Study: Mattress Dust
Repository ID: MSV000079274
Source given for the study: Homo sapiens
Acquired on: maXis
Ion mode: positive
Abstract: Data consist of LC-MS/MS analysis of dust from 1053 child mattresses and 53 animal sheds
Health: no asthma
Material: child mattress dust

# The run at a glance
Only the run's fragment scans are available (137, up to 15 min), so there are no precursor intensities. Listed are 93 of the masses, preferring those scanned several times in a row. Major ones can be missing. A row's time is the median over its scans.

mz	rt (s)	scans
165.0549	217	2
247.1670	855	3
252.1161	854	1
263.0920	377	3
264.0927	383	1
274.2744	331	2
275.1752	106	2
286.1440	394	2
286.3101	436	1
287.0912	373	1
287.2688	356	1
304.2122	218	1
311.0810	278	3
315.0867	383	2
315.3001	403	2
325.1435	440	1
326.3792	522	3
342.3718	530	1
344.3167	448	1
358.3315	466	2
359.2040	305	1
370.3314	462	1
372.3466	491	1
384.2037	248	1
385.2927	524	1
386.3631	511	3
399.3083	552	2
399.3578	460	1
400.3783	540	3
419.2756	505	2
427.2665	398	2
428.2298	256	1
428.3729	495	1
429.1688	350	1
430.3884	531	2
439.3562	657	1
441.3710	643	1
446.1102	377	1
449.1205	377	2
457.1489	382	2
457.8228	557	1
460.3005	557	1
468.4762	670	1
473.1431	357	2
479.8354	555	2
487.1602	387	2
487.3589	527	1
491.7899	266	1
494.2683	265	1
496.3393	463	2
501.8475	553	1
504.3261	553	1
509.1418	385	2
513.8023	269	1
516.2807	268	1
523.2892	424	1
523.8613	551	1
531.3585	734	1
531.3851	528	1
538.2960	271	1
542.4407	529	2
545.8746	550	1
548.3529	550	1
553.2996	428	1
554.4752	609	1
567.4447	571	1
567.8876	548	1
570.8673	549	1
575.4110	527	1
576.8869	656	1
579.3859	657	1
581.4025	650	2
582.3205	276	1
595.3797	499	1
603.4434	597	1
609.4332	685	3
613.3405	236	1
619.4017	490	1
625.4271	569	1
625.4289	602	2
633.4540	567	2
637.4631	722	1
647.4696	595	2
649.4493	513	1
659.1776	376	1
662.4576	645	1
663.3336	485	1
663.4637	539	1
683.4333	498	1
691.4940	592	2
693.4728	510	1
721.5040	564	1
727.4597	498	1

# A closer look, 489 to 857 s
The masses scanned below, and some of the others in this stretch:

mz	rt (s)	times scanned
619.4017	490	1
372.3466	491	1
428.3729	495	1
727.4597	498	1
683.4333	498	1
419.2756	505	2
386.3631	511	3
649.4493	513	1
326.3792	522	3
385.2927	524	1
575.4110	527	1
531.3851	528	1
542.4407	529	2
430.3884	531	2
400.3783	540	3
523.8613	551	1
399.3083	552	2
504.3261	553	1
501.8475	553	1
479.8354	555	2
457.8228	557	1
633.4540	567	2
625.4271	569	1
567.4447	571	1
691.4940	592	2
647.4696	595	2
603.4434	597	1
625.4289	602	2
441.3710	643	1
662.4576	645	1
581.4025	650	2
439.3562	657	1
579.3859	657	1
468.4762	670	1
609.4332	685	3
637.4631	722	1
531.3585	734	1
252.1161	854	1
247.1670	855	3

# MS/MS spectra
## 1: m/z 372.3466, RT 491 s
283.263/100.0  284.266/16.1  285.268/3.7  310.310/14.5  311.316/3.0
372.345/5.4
Ion C22H46NO3+, likely [M+H]+ of C22H45NO3; structure open.
Ranked candidates for C22H46NO3 [M]+:
- 2-hexadecanoyloxyethyl-(2-hydroxyethyl)-dimethylazanium, CCCCCCCCCCCCCCCC(=O)OCC[N+](C)(C)CCO 0.11
- not listed 0.89
Peak assignments:
- 283.263 C18H35O2+ (loss of C4H11NO)
- 310.310 C20H40NO+ (loss of C2H6O2)
- 372.345 precursor

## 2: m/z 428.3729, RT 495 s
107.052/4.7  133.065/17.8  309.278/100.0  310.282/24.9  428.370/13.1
Ion formula probably C25H50NO4+.
Peak assignments:
- 133.065 C9H9O+
- 309.278 C20H37O2+ (loss of C5H13NO2)
- 428.370 precursor

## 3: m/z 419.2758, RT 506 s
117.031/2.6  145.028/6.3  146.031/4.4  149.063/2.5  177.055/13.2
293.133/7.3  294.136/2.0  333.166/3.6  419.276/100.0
Ion formula probably C23H40NaO5+. Another ion of the same compound would help confirm this.
Peak assignments:
- 117.031 C6H6NaO+
- 145.028 C9H5O2+
- 177.055 C10H9O3+
- 293.133 C14H22NaO5+ (loss of C9H18)
- 333.166 C17H26NaO5+ (loss of C6H14)
- 419.276 precursor

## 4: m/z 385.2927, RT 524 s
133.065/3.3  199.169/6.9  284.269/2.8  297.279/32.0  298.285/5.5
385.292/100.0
Formula candidates: C22H41O5+, score 0.61. Top candidate: [M+H]+ of C22H40O5. If C22H41O5+: fragments: 297.279 C19H37O2+, 199.169 C12H23O2+, 133.065 C9H9O+.

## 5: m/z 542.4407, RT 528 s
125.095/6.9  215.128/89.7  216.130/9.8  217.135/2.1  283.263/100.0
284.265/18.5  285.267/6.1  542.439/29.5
Ion formula probably C31H60NO6+.
Ranked candidates for C31H60NO6 [M]+:
- CCCCCCCCCCCCCCCC(=O)OCC[N+](C)(C)CCOC(=O)CCCCCCCC(=O)O (in silico) 0.15
- not listed 0.85
Peak assignments:
- 125.095 C8H13O+
- 215.128 C11H19O4+
- 283.263 C18H35O2+
- 542.439 precursor

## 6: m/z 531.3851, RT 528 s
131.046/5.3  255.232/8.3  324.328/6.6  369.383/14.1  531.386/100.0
Ion formula probably C27H56NaO8+. Another ion of the same compound would help confirm this.

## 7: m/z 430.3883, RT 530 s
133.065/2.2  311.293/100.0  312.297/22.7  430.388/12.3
Tentatively bis(2-hydroxyethyl)-methyl-(2-octadecanoyloxyethyl)azanium, CCCCCCCCCCCCCCCCCC(=O)OCC[N+](C)(CCO)CCO or a related isomer (C25H52NO4, [M]+).
Peak assignments:
- 311.293 C20H39O2+ (loss of C5H13NO2)
- 430.388 precursor

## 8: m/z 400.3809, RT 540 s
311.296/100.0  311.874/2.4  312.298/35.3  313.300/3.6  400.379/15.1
Tentatively 2-hydroxyethyl-dimethyl-(2-octadecanoyloxyethyl)azanium, CCCCCCCCCCCCCCCCCC(=O)OCC[N+](C)(C)CCO or a related isomer (C24H50NO3, [M]+).
Peak assignments:
- 311.296 C20H39O2+ (loss of C4H11NO)
- 400.379 precursor

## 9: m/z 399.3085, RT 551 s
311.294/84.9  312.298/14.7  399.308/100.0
Tentatively 2-[2-[2-(2-tridecan-7-yloxyethoxy)ethoxy]ethoxy]ethanol, CCCCCCC(CCCCCC)OCCOCCOCCOCCO or a related isomer (C21H44O5, [M+Na]+). Class: Organooxygen compounds. Another ion of the same compound would help confirm this.
Peak assignments:
- 311.294 C20H39O2+
- 399.308 precursor

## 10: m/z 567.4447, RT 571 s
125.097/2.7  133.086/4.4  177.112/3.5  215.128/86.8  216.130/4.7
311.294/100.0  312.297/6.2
Ion C30H63O9+, likely [M+H]+ of C30H62O9; structure open. This scan alone may not settle the call.
Ranked candidates for C30H62O9 [M+H]+:
- CCCCCCCCCCCCCCOCCOCCOCCOCCOCCOCCOCCOCCO 0.35
- not listed 0.65
Peak assignments:
- 133.086 C6H13O3+
- 215.128 C11H19O4+
- 311.294 C20H39O2+

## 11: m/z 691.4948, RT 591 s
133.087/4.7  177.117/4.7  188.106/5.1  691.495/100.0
Ion C35H72NaO11+, likely [M+Na]+ of C35H72O11; structure open. Another ion of the same compound would help confirm this.
Peak assignments:
- 133.087 C6H13O3+
- 691.495 precursor

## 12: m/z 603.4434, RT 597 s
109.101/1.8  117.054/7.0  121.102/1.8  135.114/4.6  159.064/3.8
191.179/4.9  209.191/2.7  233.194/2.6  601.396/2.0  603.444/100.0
Ion C31H64NaO9+, likely [M+Na]+ of C31H64O9; structure open. This scan alone may not settle the call.
Ranked candidates for C31H64O9 [M+Na]+:
- CCCCCCCCCCCCCOCCOCCOCCOCCOCCOCCOCCOCCOCC 0.12
- CCCCCCCCCCCCCCCOCCOCCOCCOCCOCCOCCOCCOCCO 0.04
- CCCCCCCCCCCCOCC(C)OCC(C)OCC(C)OCCOCCOCCOCCOCCO 0.03
- not listed 0.81
Peak assignments:
- 109.101 C8H13+
- 117.054 C5H9O3+
- 121.102 C9H13+
- 209.191 C14H25O+
- 603.444 precursor

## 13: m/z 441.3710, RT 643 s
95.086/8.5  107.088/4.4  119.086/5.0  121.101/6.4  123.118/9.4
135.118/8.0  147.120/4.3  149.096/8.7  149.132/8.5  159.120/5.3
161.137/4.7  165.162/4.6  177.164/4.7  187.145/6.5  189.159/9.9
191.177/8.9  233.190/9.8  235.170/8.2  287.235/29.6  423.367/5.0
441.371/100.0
Likely 11-oxo-alpha-amyrin, CC1CCC2(C)CCC3(C)C(=CC(=O)C4C5(C)CCC(O)C(C)(C)C5CCC43C)C2C1C or a close isomer (C30H48O2, [M+H]+). Class: Prenol lipids.
Ranked candidates for C30H48O2 [M+H]+:
- 11-oxo-alpha-amyrin, CC1CCC2(C)CCC3(C)C(=CC(=O)C4C5(C)CCC(O)C(C)(C)C5CCC43C)C2C1C 0.37
- 11-oxo-beta-amyrin, CC1(C)CCC2(C)CCC3(C)C(=CC(=O)C4C5(C)CCC(O)C(C)(C)C5CCC43C)C2C1 0.34
- not listed 0.29
Peak assignments:
- 95.086 C7H11+
- 119.086 C9H11+
- 121.101 C9H13+
- 123.118 C9H15+
- 135.118 C10H15+
- 149.096 C10H13O+
- 149.132 C11H17+
- 165.162 C12H21+
- 177.164 C13H21+
- 191.177 C14H23+
- 233.190 C16H25O+
- 235.170 C15H23O2+
- 287.235 C20H31O+ (loss of C10H18O)
- 441.371 precursor

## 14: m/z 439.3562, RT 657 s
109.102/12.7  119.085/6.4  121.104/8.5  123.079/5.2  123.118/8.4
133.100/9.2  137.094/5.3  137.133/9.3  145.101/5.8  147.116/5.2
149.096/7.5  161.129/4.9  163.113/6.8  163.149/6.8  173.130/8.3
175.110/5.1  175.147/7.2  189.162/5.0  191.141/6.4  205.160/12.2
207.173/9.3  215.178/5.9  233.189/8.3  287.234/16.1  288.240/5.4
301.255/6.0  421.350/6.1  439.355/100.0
Ion C30H47O2+, likely [M+H]+ of C30H46O2; structure open.
Peak assignments:
- 109.102 C8H13+
- 119.085 C9H11+
- 123.079 C8H11O+
- 123.118 C9H15+
- 133.100 C10H13+
- 137.133 C10H17+
- 145.101 C11H13+
- 147.116 C11H15+
- 149.096 C10H13O+
- 163.113 C11H15O+
- 163.149 C12H19+
- 175.110 C12H15O+
- 175.147 C13H19+
- 189.162 C14H21+
- 191.141 C13H19O+
- 205.160 C14H21O+
- 207.173 C14H23O+
- 215.178 C16H23+
- 233.189 C16H25O+
- 287.234 C20H31O+ (loss of C10H16O)
- 301.255 C21H33O+ (loss of C9H14O)
- 421.350 C30H45O+ (loss of H2O)
- 439.355 precursor

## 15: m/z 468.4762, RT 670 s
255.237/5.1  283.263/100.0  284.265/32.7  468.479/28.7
Ion C30H62NO2+, likely [M]+ of C30H62NO2; structure open. Class: Fatty Acyls.
Ranked candidates for C30H62NO2 [M]+:
- CCCCCCCCCCCCCCCC(=O)OCC[N+](C)(C)CCCCCCCCCC (in silico) 0.12
- tributyl(2-hexadecanoyloxyethyl)azanium, CCCCCCCCCCCCCCCC(=O)OCC[N+](CCCC)(CCCC)CCCC 0.11
- not listed 0.77
Peak assignments:
- 283.263 C18H35O2+ (loss of C12H27N)
- 468.479 precursor

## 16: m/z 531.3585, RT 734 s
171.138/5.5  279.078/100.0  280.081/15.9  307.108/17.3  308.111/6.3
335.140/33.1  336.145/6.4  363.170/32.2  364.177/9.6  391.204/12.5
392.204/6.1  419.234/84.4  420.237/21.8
Ion C32H52O4P+, likely [M+H]+ of C32H51O4P; structure open.
Ranked candidates for C32H51O4P [M+H]+:
- CCOP(=O)(Oc1c(C(C)(C)C)cc(C)cc1C(C)(C)C)Oc1c(C(C)(C)C)cc(C)cc1C(C)(C)C (in silico) 0.09
- bis(2,4-ditert-butyl-6-methylphenyl) ethyl phosphate, CCOP(=O)(Oc1c(C)cc(C(C)(C)C)cc1C(C)(C)C)Oc1c(C)cc(C(C)(C)C)cc1C(C)(C)C 0.08
- not listed 0.83
Peak assignments:
- 307.108 C16H20O4P+
- 335.140 C18H24O4P+ (loss of C14H28)
- 363.170 C20H28O4P+ (loss of C12H24)
- 391.204 C22H32O4P+ (loss of C10H20)
- 419.234 C24H36O4P+ (loss of C8H16)

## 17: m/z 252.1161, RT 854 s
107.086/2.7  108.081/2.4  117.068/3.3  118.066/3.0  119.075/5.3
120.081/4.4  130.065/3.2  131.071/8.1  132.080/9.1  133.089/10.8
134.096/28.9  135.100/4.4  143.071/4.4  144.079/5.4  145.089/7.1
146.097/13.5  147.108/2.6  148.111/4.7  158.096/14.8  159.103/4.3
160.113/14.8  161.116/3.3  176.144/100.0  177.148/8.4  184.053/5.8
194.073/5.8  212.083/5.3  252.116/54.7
Formula candidates: C12H18N3OS+, score 0.45.

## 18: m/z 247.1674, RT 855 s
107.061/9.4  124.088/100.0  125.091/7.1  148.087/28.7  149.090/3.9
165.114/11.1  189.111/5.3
Ion formula probably C12H19N6+.
Peak assignments:
- 107.061 C6H7N2+ (loss of C6H12N4)
- 124.088 C6H10N3+ (loss of C6H9N3)
- 148.087 C8H10N3+ (loss of C4H9N3)
- 165.114 C8H13N4+ (loss of C4H6N2)
- 189.111 C10H13N4+ (loss of C2H6N2)

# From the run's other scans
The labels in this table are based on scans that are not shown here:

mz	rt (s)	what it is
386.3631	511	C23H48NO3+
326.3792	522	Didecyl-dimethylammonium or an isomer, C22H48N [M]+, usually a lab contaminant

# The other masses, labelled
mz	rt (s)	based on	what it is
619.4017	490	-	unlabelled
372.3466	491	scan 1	probably C22H45NO3 [M+H]+
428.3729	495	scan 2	tentatively C25H50NO4+
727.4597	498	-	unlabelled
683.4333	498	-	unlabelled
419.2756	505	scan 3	tentatively C23H40NaO5+
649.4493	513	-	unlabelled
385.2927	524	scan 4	unlabelled
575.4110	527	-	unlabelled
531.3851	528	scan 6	tentatively C27H56NaO8+
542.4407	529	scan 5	tentatively C31H60NO6+
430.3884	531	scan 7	tentatively bis(2-hydroxyethyl)-methyl-(2-octadecanoyloxyethyl)azanium or an isomer, C25H52NO4 [M]+, usually a lab contaminant
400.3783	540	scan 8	tentatively 2-hydroxyethyl-dimethyl-(2-octadecanoyloxyethyl)azanium or an isomer, C24H50NO3 [M]+, usually a lab contaminant
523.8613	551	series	probably a PEG-type polymer or detergent, in a series with steps of C2H4O
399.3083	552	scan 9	tentatively 2-[2-[2-(2-tridecan-7-yloxyethoxy)ethoxy]ethoxy]ethanol or an isomer, C21H44O5 [M+Na]+, usually a lab contaminant
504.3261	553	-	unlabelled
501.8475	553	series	probably a PEG-type polymer or detergent, in a series with steps of C2H4O
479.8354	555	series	probably a PEG-type polymer or detergent, in a series with steps of C2H4O
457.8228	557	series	probably a PEG-type polymer or detergent, in a series with steps of C2H4O
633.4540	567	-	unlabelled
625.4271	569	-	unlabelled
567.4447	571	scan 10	probably C30H62O9 [M+H]+
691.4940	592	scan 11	probably C35H72O11 [M+Na]+
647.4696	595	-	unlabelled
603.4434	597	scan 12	probably C31H64O9 [M+Na]+
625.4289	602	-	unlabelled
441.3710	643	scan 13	likely 11-oxo-alpha-amyrin or an isomer, C30H48O2 [M+H]+
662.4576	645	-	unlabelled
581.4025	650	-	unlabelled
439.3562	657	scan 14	probably C30H46O2 [M+H]+
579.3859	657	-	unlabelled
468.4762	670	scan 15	probably C30H62NO2 [M]+
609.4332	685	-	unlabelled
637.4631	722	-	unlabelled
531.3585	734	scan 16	probably C32H51O4P [M+H]+
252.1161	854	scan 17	unlabelled
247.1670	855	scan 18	tentatively C12H19N6+